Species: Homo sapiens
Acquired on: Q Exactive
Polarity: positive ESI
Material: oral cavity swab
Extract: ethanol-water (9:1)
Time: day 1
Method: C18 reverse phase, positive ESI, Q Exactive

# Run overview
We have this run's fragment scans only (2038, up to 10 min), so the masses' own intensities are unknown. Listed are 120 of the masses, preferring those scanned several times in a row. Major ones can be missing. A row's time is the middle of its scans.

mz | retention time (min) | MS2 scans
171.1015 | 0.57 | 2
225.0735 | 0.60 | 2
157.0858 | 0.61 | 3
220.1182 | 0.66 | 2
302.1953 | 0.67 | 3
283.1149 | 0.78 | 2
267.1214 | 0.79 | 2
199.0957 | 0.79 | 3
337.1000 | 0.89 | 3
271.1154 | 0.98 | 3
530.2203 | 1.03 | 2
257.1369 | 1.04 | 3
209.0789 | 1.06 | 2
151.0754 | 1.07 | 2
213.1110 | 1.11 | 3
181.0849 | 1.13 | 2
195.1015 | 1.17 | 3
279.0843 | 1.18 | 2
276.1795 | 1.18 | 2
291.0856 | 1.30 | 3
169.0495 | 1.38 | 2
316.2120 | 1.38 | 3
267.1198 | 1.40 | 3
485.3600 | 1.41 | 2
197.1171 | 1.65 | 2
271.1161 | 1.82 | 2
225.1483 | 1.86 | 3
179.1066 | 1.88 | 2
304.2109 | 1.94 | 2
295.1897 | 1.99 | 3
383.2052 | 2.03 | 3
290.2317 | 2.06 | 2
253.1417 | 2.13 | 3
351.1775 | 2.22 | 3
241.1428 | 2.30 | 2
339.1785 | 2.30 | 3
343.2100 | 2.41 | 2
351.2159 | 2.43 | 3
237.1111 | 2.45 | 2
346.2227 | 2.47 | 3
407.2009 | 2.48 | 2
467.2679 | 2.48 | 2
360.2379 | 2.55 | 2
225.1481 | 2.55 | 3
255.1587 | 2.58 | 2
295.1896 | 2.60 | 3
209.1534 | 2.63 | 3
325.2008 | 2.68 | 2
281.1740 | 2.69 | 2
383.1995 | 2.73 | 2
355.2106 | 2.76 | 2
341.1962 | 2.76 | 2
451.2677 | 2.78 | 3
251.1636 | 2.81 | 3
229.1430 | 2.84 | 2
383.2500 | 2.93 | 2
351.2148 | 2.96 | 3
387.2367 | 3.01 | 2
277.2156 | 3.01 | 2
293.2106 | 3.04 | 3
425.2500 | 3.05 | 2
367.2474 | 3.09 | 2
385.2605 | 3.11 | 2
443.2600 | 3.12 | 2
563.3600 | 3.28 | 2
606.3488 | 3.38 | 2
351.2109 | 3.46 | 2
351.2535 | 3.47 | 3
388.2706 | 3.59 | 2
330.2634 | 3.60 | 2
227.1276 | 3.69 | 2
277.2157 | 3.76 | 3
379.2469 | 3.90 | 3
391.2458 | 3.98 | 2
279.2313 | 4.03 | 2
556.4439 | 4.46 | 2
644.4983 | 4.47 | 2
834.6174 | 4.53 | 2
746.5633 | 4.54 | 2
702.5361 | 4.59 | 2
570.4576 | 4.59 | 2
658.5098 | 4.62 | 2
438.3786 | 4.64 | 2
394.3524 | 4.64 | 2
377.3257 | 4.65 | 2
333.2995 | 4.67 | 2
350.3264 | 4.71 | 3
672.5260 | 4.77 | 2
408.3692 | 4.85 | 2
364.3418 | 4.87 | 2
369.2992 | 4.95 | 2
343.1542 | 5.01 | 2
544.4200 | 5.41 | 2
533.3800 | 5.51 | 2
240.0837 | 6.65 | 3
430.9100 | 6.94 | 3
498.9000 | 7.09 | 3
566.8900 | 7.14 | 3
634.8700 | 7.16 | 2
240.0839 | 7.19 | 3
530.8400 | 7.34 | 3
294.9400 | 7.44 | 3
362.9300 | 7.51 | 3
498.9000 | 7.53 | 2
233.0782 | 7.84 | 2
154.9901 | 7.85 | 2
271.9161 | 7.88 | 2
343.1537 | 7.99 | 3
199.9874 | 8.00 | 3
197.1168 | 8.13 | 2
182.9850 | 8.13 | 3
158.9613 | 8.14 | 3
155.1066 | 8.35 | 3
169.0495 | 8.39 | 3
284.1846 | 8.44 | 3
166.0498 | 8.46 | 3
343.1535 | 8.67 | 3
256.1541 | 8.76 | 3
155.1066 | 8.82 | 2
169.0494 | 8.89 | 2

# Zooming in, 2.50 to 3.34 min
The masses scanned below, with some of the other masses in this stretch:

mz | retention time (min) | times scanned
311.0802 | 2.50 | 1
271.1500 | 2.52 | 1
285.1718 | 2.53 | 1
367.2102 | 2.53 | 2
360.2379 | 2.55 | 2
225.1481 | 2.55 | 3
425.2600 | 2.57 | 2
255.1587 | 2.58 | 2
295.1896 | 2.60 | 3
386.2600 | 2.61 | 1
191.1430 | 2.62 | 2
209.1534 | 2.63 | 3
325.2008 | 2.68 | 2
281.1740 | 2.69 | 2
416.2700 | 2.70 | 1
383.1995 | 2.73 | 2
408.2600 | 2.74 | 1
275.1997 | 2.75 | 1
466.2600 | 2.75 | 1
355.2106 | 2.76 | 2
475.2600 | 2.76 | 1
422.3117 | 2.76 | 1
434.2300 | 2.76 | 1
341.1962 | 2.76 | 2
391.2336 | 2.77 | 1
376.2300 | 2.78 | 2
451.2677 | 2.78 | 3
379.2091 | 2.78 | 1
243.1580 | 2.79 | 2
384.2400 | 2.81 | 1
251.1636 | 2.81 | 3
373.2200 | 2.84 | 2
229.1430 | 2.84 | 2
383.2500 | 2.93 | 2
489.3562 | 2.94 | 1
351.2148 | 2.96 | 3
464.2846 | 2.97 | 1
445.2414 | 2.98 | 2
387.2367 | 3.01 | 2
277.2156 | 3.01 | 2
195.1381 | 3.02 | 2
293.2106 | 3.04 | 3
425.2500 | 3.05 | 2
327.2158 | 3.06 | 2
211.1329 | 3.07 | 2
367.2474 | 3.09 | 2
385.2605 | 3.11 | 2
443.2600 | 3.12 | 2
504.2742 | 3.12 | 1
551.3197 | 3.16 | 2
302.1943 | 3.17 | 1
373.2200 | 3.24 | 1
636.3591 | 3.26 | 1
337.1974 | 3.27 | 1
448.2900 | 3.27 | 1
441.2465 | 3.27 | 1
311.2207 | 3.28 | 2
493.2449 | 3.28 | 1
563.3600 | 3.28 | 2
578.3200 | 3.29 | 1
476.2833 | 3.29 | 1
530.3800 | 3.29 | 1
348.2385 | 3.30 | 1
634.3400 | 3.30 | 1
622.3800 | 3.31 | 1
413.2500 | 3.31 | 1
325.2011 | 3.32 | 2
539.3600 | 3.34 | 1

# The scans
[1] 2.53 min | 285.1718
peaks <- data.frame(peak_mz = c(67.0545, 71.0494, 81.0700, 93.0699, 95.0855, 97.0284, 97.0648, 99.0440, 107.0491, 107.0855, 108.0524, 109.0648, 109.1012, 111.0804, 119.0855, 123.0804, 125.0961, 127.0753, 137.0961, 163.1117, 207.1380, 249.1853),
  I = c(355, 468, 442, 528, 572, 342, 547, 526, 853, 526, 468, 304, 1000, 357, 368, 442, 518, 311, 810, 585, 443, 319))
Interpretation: Ranked ion formulas (unconfirmed): C14H26N2O2P+ 0.29. By mass alone: 119.0855 C9H11+, 109.1012 C8H13+, 107.0855 C8H11+, 95.0855 C7H11+, 93.0699 C7H9+, 81.0700 C6H9+, 71.0494 C4H7O+, 67.0545 C5H7+.

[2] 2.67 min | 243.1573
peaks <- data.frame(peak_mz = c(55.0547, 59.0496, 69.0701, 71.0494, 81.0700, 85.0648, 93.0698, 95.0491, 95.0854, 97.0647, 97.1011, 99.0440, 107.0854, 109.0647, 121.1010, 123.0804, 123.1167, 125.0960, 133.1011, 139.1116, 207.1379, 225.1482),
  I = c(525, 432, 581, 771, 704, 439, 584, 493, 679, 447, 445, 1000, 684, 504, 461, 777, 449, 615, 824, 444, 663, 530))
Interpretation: Likely formula C13H22O4 ([M+H]+, ion C13H23O4+).
Annotated peaks:
m/z 55.0547 C4H7+
m/z 59.0496 C3H7O+
m/z 69.0701 C5H9+
m/z 71.0494 C4H7O+
m/z 81.0700 C6H9+
m/z 85.0648 C5H9O+
m/z 93.0698 C7H9+
m/z 95.0491 C6H7O+
m/z 95.0854 C7H11+
m/z 97.0647 C6H9O+
m/z 97.1011 C7H13+
m/z 99.0440 C5H7O2+
m/z 107.0854 C8H11+
m/z 109.0647 C7H9O+
m/z 123.1167 C9H15+
m/z 139.1116 C9H15O+
m/z 207.1379 C13H19O2+
m/z 225.1482 C13H21O3+

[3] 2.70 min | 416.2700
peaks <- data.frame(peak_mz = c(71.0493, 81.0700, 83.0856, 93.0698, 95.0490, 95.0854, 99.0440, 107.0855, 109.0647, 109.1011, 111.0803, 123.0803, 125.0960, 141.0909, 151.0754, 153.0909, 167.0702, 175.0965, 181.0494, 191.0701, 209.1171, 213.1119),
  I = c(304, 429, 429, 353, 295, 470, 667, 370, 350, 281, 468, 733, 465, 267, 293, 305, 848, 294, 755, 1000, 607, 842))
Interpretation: By mass alone: 109.1011 C8H13+, 107.0855 C8H11+, 95.0854 C7H11+, 93.0698 C7H9+, 83.0856 C6H11+, 81.0700 C6H9+, 71.0493 C4H7O+.

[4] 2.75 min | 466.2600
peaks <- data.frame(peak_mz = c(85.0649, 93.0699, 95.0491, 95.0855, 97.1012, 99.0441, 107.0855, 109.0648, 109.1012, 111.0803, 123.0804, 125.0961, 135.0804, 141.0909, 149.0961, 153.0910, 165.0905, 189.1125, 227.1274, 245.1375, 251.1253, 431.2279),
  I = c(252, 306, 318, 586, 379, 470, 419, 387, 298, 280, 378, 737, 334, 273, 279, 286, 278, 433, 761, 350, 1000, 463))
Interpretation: By mass alone: 109.1012 C8H13+, 107.0855 C8H11+, 97.1012 C7H13+, 95.0855 C7H11+, 93.0699 C7H9+.

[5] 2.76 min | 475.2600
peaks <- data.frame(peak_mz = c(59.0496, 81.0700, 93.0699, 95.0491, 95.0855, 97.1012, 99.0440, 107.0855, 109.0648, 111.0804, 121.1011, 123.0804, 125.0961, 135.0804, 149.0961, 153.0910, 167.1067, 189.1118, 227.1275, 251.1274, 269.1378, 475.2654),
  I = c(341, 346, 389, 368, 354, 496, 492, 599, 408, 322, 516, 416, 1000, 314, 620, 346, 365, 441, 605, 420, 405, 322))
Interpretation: Ranked ion formulas (unconfirmed): C27H40O5P+ 0.26. By mass alone: 107.0855 C8H11+, 97.1012 C7H13+, 95.0855 C7H11+, 93.0699 C7H9+, 81.0700 C6H9+, 59.0496 C3H7O+.

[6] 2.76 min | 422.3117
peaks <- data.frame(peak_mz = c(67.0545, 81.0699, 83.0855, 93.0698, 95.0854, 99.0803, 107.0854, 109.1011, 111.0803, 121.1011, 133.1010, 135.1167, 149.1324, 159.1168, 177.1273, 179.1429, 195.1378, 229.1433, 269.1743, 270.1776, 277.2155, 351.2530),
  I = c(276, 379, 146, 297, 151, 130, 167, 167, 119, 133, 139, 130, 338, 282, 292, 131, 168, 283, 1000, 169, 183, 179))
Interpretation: Ion formula C21H44NO7+; adduct and structure open. Class: Fatty Acyls.
Annotated peaks:
m/z 67.0545 C5H7+
m/z 81.0699 C6H9+
m/z 83.0855 C6H11+
m/z 93.0698 C7H9+
m/z 95.0854 C7H11+
m/z 99.0803 C6H11O+
m/z 107.0854 C8H11+
m/z 109.1011 C8H13+
m/z 111.0803 C7H11O+
m/z 135.1167 C10H15+
m/z 149.1324 C11H17+
m/z 159.1168 C12H15+
m/z 177.1273 C12H17O+
m/z 179.1429 C12H19O+
m/z 195.1378 C12H19O2+
m/z 229.1433 C12H21O4+
m/z 277.2155 C18H29O2+
m/z 351.2530 C21H35O4+

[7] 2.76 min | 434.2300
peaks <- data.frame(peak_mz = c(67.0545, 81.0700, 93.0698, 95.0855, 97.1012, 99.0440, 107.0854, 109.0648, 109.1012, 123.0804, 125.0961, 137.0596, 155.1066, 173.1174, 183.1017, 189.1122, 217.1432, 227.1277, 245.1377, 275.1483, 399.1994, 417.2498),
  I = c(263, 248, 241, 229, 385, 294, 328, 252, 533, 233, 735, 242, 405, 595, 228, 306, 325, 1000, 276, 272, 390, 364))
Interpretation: Ranked ion formulas (unconfirmed): C20H37NO7P+ 0.15. By mass alone: 109.1012 C8H13+, 107.0854 C8H11+, 97.1012 C7H13+, 95.0855 C7H11+, 93.0698 C7H9+, 81.0700 C6H9+, 67.0545 C5H7+.

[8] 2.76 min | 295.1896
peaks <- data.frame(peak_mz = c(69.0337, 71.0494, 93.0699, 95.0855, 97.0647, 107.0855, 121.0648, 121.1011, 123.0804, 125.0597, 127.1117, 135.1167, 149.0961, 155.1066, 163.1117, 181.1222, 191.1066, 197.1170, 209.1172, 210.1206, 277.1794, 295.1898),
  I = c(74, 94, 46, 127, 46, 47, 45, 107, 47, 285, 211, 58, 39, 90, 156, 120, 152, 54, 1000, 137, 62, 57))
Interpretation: Likely formula C17H26O4 ([M+H]+, ion C17H27O4+).
Annotated peaks:
m/z 69.0337 C4H5O+
m/z 71.0494 C4H7O+
m/z 93.0699 C7H9+
m/z 95.0855 C7H11+
m/z 97.0647 C6H9O+
m/z 107.0855 C8H11+
m/z 121.0648 C8H9O+
m/z 125.0597 C7H9O2+
m/z 127.1117 C8H15O+
m/z 135.1167 C10H15+
m/z 155.1066 C9H15O2+
m/z 163.1117 C11H15O+
m/z 181.1222 C11H17O2+
m/z 191.1066 C12H15O2+
m/z 197.1170 C11H17O3+
m/z 209.1172 C12H17O3+
m/z 277.1794 C17H25O3+
m/z 295.1898 C17H27O4+ (precursor)

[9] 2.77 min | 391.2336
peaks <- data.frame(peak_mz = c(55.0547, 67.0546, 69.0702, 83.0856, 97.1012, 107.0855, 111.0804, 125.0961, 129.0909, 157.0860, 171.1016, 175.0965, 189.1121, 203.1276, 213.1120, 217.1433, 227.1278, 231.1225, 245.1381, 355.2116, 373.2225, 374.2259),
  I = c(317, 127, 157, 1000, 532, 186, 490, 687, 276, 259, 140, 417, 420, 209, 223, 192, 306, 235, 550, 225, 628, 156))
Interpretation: Best ion formula, uncertain: C19H35O8+.
Annotated peaks:
m/z 55.0547 C4H7+
m/z 67.0546 C5H7+
m/z 69.0702 C5H9+
m/z 83.0856 C6H11+
m/z 97.1012 C7H13+
m/z 107.0855 C8H11+
m/z 111.0804 C7H11O+
m/z 129.0909 C7H13O2+
m/z 157.0860 C8H13O3+
m/z 171.1016 C9H15O3+
m/z 175.0965 C8H15O4+
m/z 189.1121 C9H17O4+
m/z 203.1276 C10H19O4+
m/z 213.1120 C11H17O4+
m/z 217.1433 C11H21O4+
m/z 227.1278 C12H19O4+
m/z 231.1225 C11H19O5+
m/z 245.1381 C12H21O5+
m/z 355.2116 C19H31O6+
m/z 373.2225 C19H33O7+

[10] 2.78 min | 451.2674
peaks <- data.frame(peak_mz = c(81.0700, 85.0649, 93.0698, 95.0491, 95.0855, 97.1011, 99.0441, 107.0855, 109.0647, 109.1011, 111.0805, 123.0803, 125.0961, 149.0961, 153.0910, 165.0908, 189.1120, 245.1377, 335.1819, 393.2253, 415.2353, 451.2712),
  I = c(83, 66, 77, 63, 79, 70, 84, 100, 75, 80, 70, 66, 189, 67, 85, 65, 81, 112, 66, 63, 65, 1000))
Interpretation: Best ion formula, uncertain: C25H39O7+.
Annotated peaks:
m/z 81.0700 C6H9+
m/z 85.0649 C5H9O+
m/z 93.0698 C7H9+
m/z 95.0491 C6H7O+
m/z 95.0855 C7H11+
m/z 97.1011 C7H13+
m/z 99.0441 C5H7O2+
m/z 107.0855 C8H11+
m/z 109.0647 C7H9O+
m/z 109.1011 C8H13+
m/z 111.0805 C7H11O+
m/z 153.0910 C9H13O2+
m/z 165.0908 C10H13O2+
m/z 189.1120 C9H17O4+
m/z 245.1377 C12H21O5+
m/z 393.2253 C22H33O6+
m/z 451.2712 C25H39O7+ (precursor)

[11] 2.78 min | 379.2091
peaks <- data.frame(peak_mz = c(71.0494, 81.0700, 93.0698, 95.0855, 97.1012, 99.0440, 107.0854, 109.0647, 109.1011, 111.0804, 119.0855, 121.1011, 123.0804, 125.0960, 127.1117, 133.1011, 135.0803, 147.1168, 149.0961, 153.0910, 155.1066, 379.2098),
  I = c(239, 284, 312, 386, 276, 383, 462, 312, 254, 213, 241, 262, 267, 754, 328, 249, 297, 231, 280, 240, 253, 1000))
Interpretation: Best ion formula, uncertain: C19H32NaO6+. This ion alone may not settle the call.
Annotated peaks:
m/z 71.0494 C4H7O+
m/z 81.0700 C6H9+
m/z 93.0698 C7H9+
m/z 95.0855 C7H11+
m/z 97.1012 C7H13+
m/z 99.0440 C5H7O2+
m/z 107.0854 C8H11+
m/z 109.0647 C7H9O+
m/z 109.1011 C8H13+
m/z 111.0804 C7H11O+
m/z 119.0855 C9H11+
m/z 127.1117 C8H15O+
m/z 147.1168 C11H15+
m/z 153.0910 C9H13O2+
m/z 155.1066 C9H15O2+
m/z 379.2098 C19H32NaO6+ (precursor)

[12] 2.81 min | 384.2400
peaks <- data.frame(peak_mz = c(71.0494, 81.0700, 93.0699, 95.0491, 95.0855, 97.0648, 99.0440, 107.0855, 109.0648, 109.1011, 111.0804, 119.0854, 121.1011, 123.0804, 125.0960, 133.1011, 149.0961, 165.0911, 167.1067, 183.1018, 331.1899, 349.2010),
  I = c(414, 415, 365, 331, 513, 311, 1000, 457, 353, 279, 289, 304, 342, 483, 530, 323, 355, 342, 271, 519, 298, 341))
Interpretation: Likely formula C20H30O6 ([M+NH4]+, ion C20H34NO6+).
Annotated peaks:
m/z 71.0494 C4H7O+
m/z 81.0700 C6H9+
m/z 93.0699 C7H9+
m/z 95.0491 C6H7O+
m/z 95.0855 C7H11+
m/z 97.0648 C6H9O+
m/z 99.0440 C5H7O2+
m/z 107.0855 C8H11+
m/z 109.0648 C7H9O+
m/z 109.1011 C8H13+
m/z 111.0804 C7H11O+
m/z 119.0854 C9H11+
m/z 165.0911 C10H13O2+
m/z 167.1067 C10H15O2+
m/z 183.1018 C10H15O3+
m/z 331.1899 C20H27O4+
m/z 349.2010 C20H29O5+

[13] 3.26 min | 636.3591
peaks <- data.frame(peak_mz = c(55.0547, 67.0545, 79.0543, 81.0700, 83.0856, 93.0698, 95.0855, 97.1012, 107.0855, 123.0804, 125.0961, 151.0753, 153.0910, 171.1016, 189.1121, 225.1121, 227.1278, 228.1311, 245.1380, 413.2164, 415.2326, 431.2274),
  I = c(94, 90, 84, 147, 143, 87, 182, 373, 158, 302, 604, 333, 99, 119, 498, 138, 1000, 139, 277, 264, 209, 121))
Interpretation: Best ion formula, uncertain: C30H54NO13+.
Annotated peaks:
m/z 55.0547 C4H7+
m/z 67.0545 C5H7+
m/z 79.0543 C6H7+
m/z 81.0700 C6H9+
m/z 83.0856 C6H11+
m/z 93.0698 C7H9+
m/z 95.0855 C7H11+
m/z 97.1012 C7H13+
m/z 107.0855 C8H11+
m/z 151.0753 C9H11O2+
m/z 153.0910 C9H13O2+
m/z 171.1016 C9H15O3+
m/z 189.1121 C9H17O4+
m/z 225.1121 C12H17O4+
m/z 227.1278 C12H19O4+
m/z 245.1380 C12H21O5+
m/z 413.2164 C21H33O8+
m/z 415.2326 C21H35O8+
m/z 431.2274 C21H35O9+

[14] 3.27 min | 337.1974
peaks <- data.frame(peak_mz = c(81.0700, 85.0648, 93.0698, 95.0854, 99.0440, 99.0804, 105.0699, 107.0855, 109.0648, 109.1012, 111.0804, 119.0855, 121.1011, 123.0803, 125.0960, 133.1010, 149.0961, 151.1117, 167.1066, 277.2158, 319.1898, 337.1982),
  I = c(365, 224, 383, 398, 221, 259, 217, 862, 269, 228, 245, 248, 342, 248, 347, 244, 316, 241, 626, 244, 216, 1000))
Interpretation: Best ion formula, uncertain: C17H30NaO5+. This ion alone may not settle the call.
Annotated peaks:
m/z 81.0700 C6H9+
m/z 85.0648 C5H9O+
m/z 93.0698 C7H9+
m/z 95.0854 C7H11+
m/z 99.0440 C5H7O2+
m/z 99.0804 C6H11O+
m/z 105.0699 C8H9+
m/z 107.0855 C8H11+
m/z 109.0648 C7H9O+
m/z 109.1012 C8H13+
m/z 111.0804 C7H11O+
m/z 119.0855 C9H11+
m/z 151.1117 C10H15O+
m/z 167.1066 C10H15O2+
m/z 319.1898 C17H28NaO4+
m/z 337.1982 C17H30NaO5+ (precursor)

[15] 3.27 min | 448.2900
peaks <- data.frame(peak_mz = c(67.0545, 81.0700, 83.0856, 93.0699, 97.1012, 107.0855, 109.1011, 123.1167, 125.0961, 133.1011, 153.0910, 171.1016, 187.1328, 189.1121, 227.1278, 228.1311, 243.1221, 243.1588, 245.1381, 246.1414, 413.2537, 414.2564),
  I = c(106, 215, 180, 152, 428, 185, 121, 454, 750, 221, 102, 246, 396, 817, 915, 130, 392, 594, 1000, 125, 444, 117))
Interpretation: Best ion formula, uncertain: C22H42NO8+.
Annotated peaks:
m/z 67.0545 C5H7+
m/z 81.0700 C6H9+
m/z 83.0856 C6H11+
m/z 93.0699 C7H9+
m/z 97.1012 C7H13+
m/z 107.0855 C8H11+
m/z 109.1011 C8H13+
m/z 123.1167 C9H15+
m/z 153.0910 C9H13O2+
m/z 171.1016 C9H15O3+
m/z 187.1328 C10H19O3+
m/z 189.1121 C9H17O4+
m/z 227.1278 C12H19O4+
m/z 243.1221 C12H19O5+
m/z 243.1588 C13H23O4+
m/z 245.1381 C12H21O5+
m/z 413.2537 C22H37O7+

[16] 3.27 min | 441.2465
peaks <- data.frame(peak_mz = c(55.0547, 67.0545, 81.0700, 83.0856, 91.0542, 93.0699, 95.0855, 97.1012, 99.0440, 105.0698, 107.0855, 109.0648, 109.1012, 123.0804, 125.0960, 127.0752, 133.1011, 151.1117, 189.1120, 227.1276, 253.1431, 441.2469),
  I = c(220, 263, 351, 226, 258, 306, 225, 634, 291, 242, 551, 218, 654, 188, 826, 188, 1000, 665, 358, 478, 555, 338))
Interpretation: Best ion formula, uncertain: C23H37O8+.
Annotated peaks:
m/z 55.0547 C4H7+
m/z 67.0545 C5H7+
m/z 81.0700 C6H9+
m/z 83.0856 C6H11+
m/z 91.0542 C7H7+
m/z 93.0699 C7H9+
m/z 95.0855 C7H11+
m/z 97.1012 C7H13+
m/z 99.0440 C5H7O2+
m/z 105.0698 C8H9+
m/z 107.0855 C8H11+
m/z 109.0648 C7H9O+
m/z 109.1012 C8H13+
m/z 127.0752 C7H11O2+
m/z 151.1117 C10H15O+
m/z 189.1120 C9H17O4+
m/z 227.1276 C12H19O4+
m/z 253.1431 C14H21O4+
m/z 441.2469 C23H37O8+ (precursor)

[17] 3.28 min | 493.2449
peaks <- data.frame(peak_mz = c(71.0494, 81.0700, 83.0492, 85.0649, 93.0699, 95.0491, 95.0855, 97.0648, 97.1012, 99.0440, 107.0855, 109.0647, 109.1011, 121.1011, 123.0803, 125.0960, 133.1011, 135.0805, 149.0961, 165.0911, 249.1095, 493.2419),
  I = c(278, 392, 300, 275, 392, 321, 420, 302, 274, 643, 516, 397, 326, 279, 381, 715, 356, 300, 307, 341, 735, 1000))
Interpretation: By mass alone: 109.1011 C8H13+, 107.0855 C8H11+, 97.1012 C7H13+, 95.0855 C7H11+, 93.0699 C7H9+, 81.0700 C6H9+, 71.0494 C4H7O+.

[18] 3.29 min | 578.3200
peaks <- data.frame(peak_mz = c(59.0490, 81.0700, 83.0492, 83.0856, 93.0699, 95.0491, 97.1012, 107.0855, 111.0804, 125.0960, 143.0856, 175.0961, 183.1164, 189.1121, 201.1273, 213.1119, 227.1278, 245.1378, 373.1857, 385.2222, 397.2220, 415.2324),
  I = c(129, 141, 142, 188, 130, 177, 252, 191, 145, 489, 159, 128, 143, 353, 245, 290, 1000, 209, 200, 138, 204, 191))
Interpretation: Best ion formula, uncertain: C27H48NO12+.
Annotated peaks:
m/z 59.0490 C3H7O+
m/z 81.0700 C6H9+
m/z 83.0492 C5H7O+
m/z 83.0856 C6H11+
m/z 93.0699 C7H9+
m/z 95.0491 C6H7O+
m/z 97.1012 C7H13+
m/z 107.0855 C8H11+
m/z 111.0804 C7H11O+
m/z 143.0856 C11H11+
m/z 175.0961 C8H15O4+
m/z 183.1164 C14H15+
m/z 189.1121 C9H17O4+
m/z 201.1273 C14H17O+
m/z 213.1119 C11H17O4+
m/z 227.1278 C12H19O4+
m/z 245.1378 C12H21O5+
m/z 373.1857 C18H29O8+
m/z 385.2222 C20H33O7+
m/z 397.2220 C21H33O7+
m/z 415.2324 C21H35O8+

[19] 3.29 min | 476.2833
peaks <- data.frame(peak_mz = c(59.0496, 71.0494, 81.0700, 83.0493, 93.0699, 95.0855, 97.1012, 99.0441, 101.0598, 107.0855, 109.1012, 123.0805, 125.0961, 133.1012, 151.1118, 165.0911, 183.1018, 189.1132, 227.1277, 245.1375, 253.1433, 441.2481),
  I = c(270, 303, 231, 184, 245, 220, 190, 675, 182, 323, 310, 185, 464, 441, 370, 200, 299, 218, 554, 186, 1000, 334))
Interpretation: Likely formula C23H38O9 ([M+NH4]+, ion C23H42NO9+).
Annotated peaks:
m/z 59.0496 C3H7O+
m/z 71.0494 C4H7O+
m/z 81.0700 C6H9+
m/z 83.0493 C5H7O+
m/z 93.0699 C7H9+
m/z 95.0855 C7H11+
m/z 97.1012 C7H13+
m/z 99.0441 C5H7O2+
m/z 101.0598 C5H9O2+
m/z 107.0855 C8H11+
m/z 109.1012 C8H13+
m/z 151.1118 C10H15O+
m/z 165.0911 C10H13O2+
m/z 183.1018 C10H15O3+
m/z 189.1132 C9H17O4+
m/z 227.1277 C12H19O4+
m/z 245.1375 C12H21O5+
m/z 253.1433 C14H21O4+
m/z 441.2481 C23H37O8+

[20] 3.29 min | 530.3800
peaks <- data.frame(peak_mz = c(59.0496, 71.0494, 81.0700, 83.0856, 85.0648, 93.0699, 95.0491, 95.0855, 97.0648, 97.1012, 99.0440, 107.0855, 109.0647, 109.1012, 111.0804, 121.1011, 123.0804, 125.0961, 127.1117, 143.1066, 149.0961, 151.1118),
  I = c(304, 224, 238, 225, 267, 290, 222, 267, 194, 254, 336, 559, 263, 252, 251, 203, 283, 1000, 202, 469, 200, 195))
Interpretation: Ranked ion formulas (unconfirmed): C27H52N3O7+ 0.15. By mass alone: 109.1012 C8H13+, 107.0855 C8H11+, 97.1012 C7H13+, 95.0855 C7H11+, 93.0699 C7H9+, 83.0856 C6H11+, 81.0700 C6H9+, 71.0494 C4H7O+, 59.0496 C3H7O+.

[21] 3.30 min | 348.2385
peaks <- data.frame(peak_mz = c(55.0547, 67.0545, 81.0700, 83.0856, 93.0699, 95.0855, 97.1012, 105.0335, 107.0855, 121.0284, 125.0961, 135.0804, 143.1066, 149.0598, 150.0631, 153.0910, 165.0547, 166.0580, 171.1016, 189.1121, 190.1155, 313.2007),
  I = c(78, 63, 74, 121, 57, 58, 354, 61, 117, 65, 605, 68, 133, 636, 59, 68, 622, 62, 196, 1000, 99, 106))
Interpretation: Likely formula C17H30O6 ([M+NH4]+, ion C17H34NO6+).
Annotated peaks:
m/z 55.0547 C4H7+
m/z 67.0545 C5H7+
m/z 81.0700 C6H9+
m/z 83.0856 C6H11+
m/z 93.0699 C7H9+
m/z 95.0855 C7H11+
m/z 97.1012 C7H13+
m/z 105.0335 C7H5O+
m/z 107.0855 C8H11+
m/z 121.0284 C7H5O2+
m/z 143.1066 C8H15O2+
m/z 149.0598 C9H9O2+
m/z 153.0910 C9H13O2+
m/z 165.0547 C9H9O3+
m/z 171.1016 C9H15O3+
m/z 189.1121 C9H17O4+
m/z 313.2007 C17H29O5+

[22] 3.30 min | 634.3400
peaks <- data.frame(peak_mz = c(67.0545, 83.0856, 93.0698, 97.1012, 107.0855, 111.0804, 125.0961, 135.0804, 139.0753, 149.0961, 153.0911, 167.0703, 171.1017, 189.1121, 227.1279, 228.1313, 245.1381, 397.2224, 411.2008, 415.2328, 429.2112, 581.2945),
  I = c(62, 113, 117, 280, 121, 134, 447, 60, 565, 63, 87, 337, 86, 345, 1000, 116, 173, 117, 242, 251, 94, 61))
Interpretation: Best ion formula, uncertain: C30H52NO13+.
Annotated peaks:
m/z 67.0545 C5H7+
m/z 83.0856 C6H11+
m/z 93.0698 C7H9+
m/z 97.1012 C7H13+
m/z 107.0855 C8H11+
m/z 111.0804 C7H11O+
m/z 139.0753 C8H11O2+
m/z 153.0911 C9H13O2+
m/z 167.0703 C9H11O3+
m/z 171.1017 C9H15O3+
m/z 189.1121 C9H17O4+
m/z 227.1279 C12H19O4+
m/z 245.1381 C12H21O5+
m/z 397.2224 C21H33O7+
m/z 411.2008 C21H31O8+
m/z 415.2328 C21H35O8+
m/z 429.2112 C21H33O9+
m/z 581.2945 C30H45O11+

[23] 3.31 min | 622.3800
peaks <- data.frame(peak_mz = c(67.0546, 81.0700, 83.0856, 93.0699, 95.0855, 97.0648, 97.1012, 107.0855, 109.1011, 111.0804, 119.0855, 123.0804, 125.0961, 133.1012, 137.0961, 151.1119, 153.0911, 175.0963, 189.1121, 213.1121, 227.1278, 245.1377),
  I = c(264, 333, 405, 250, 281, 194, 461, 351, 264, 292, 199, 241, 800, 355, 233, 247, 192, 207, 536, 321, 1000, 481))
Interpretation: Best ion formula, uncertain: C30H56NO12+. This scan alone may not settle the call.
Annotated peaks:
m/z 67.0546 C5H7+
m/z 81.0700 C6H9+
m/z 83.0856 C6H11+
m/z 93.0699 C7H9+
m/z 95.0855 C7H11+
m/z 97.0648 C6H9O+
m/z 97.1012 C7H13+
m/z 107.0855 C8H11+
m/z 109.1011 C8H13+
m/z 111.0804 C7H11O+
m/z 119.0855 C9H11+
m/z 137.0961 C9H13O+
m/z 151.1119 C10H15O+
m/z 153.0911 C9H13O2+
m/z 175.0963 C8H15O4+
m/z 189.1121 C9H17O4+
m/z 213.1121 C11H17O4+
m/z 227.1278 C12H19O4+
m/z 245.1377 C12H21O5+

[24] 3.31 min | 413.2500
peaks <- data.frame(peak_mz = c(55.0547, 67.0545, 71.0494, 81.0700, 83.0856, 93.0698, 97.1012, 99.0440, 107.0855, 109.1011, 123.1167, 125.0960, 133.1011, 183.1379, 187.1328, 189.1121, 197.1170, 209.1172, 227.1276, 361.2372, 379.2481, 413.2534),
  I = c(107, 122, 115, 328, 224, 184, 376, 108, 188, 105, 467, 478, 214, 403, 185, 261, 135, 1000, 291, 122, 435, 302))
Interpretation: Ranked ion formulas (unconfirmed): C20H38NaO7+ 0.10. By mass alone: 123.1167 C9H15+, 109.1011 C8H13+, 107.0855 C8H11+, 97.1012 C7H13+, 93.0698 C7H9+, 83.0856 C6H11+, 81.0700 C6H9+, 71.0494 C4H7O+, 67.0545 C5H7+, 55.0547 C4H7+.

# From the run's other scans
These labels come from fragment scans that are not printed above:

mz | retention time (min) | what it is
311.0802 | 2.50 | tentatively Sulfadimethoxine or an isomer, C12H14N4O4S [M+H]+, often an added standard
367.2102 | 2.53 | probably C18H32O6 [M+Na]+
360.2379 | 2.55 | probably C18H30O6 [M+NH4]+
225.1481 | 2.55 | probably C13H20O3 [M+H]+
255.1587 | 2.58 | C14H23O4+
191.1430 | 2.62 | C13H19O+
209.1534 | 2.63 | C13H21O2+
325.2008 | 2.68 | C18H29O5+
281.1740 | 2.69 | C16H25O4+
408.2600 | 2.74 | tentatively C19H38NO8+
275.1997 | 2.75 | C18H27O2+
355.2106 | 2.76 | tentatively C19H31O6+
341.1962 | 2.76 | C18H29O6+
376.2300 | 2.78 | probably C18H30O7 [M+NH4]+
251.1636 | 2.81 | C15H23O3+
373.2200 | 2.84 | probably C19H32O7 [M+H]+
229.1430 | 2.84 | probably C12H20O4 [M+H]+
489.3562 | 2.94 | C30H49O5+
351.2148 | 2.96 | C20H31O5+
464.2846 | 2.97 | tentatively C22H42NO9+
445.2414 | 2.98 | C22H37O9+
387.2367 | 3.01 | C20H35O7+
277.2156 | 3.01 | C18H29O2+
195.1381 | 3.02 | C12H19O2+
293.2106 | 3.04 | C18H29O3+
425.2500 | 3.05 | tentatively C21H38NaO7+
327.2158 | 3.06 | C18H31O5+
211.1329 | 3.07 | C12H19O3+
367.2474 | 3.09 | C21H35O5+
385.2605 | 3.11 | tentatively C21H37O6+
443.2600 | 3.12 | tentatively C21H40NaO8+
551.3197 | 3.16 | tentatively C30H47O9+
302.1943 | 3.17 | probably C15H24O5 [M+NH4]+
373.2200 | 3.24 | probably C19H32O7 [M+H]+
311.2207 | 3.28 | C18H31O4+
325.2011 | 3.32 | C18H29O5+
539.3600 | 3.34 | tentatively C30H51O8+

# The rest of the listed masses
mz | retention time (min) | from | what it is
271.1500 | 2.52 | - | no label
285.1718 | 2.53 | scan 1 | no label
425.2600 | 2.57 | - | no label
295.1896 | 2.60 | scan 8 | probably C17H26O4 [M+H]+
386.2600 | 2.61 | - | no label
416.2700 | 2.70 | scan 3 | no label
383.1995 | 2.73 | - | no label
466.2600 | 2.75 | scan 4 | no label
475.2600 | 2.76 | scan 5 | no label
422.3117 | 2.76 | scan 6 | C21H44NO7+
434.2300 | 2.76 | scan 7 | no label
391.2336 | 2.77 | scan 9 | tentatively C19H35O8+
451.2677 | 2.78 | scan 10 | tentatively C25H39O7+
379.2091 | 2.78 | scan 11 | tentatively C19H32NaO6+
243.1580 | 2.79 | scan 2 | probably C13H22O4 [M+H]+
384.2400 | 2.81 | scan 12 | probably C20H30O6 [M+NH4]+
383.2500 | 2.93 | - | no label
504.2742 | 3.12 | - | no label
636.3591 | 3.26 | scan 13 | tentatively C30H54NO13+
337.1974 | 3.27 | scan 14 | tentatively C17H30NaO5+
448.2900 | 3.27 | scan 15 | tentatively C22H42NO8+
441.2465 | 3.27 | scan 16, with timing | probably [M+H-H2O]+ of the molecule that gives 476.2833 (C23H38O9)
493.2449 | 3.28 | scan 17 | no label
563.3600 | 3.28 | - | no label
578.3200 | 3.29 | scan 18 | tentatively C27H48NO12+
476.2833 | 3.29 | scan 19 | probably C23H38O9 [M+NH4]+
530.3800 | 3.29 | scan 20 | no label
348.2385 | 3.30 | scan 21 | probably C17H30O6 [M+NH4]+
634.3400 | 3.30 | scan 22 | tentatively C30H52NO13+
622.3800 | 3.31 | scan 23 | tentatively C30H56NO12+
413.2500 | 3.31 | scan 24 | no label

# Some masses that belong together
- At 3.29 min, 2 masses probably come from one molecule, C23H38O9: 476.2833 [M+NH4]+ and 441.2465 [M+H-H2O]+.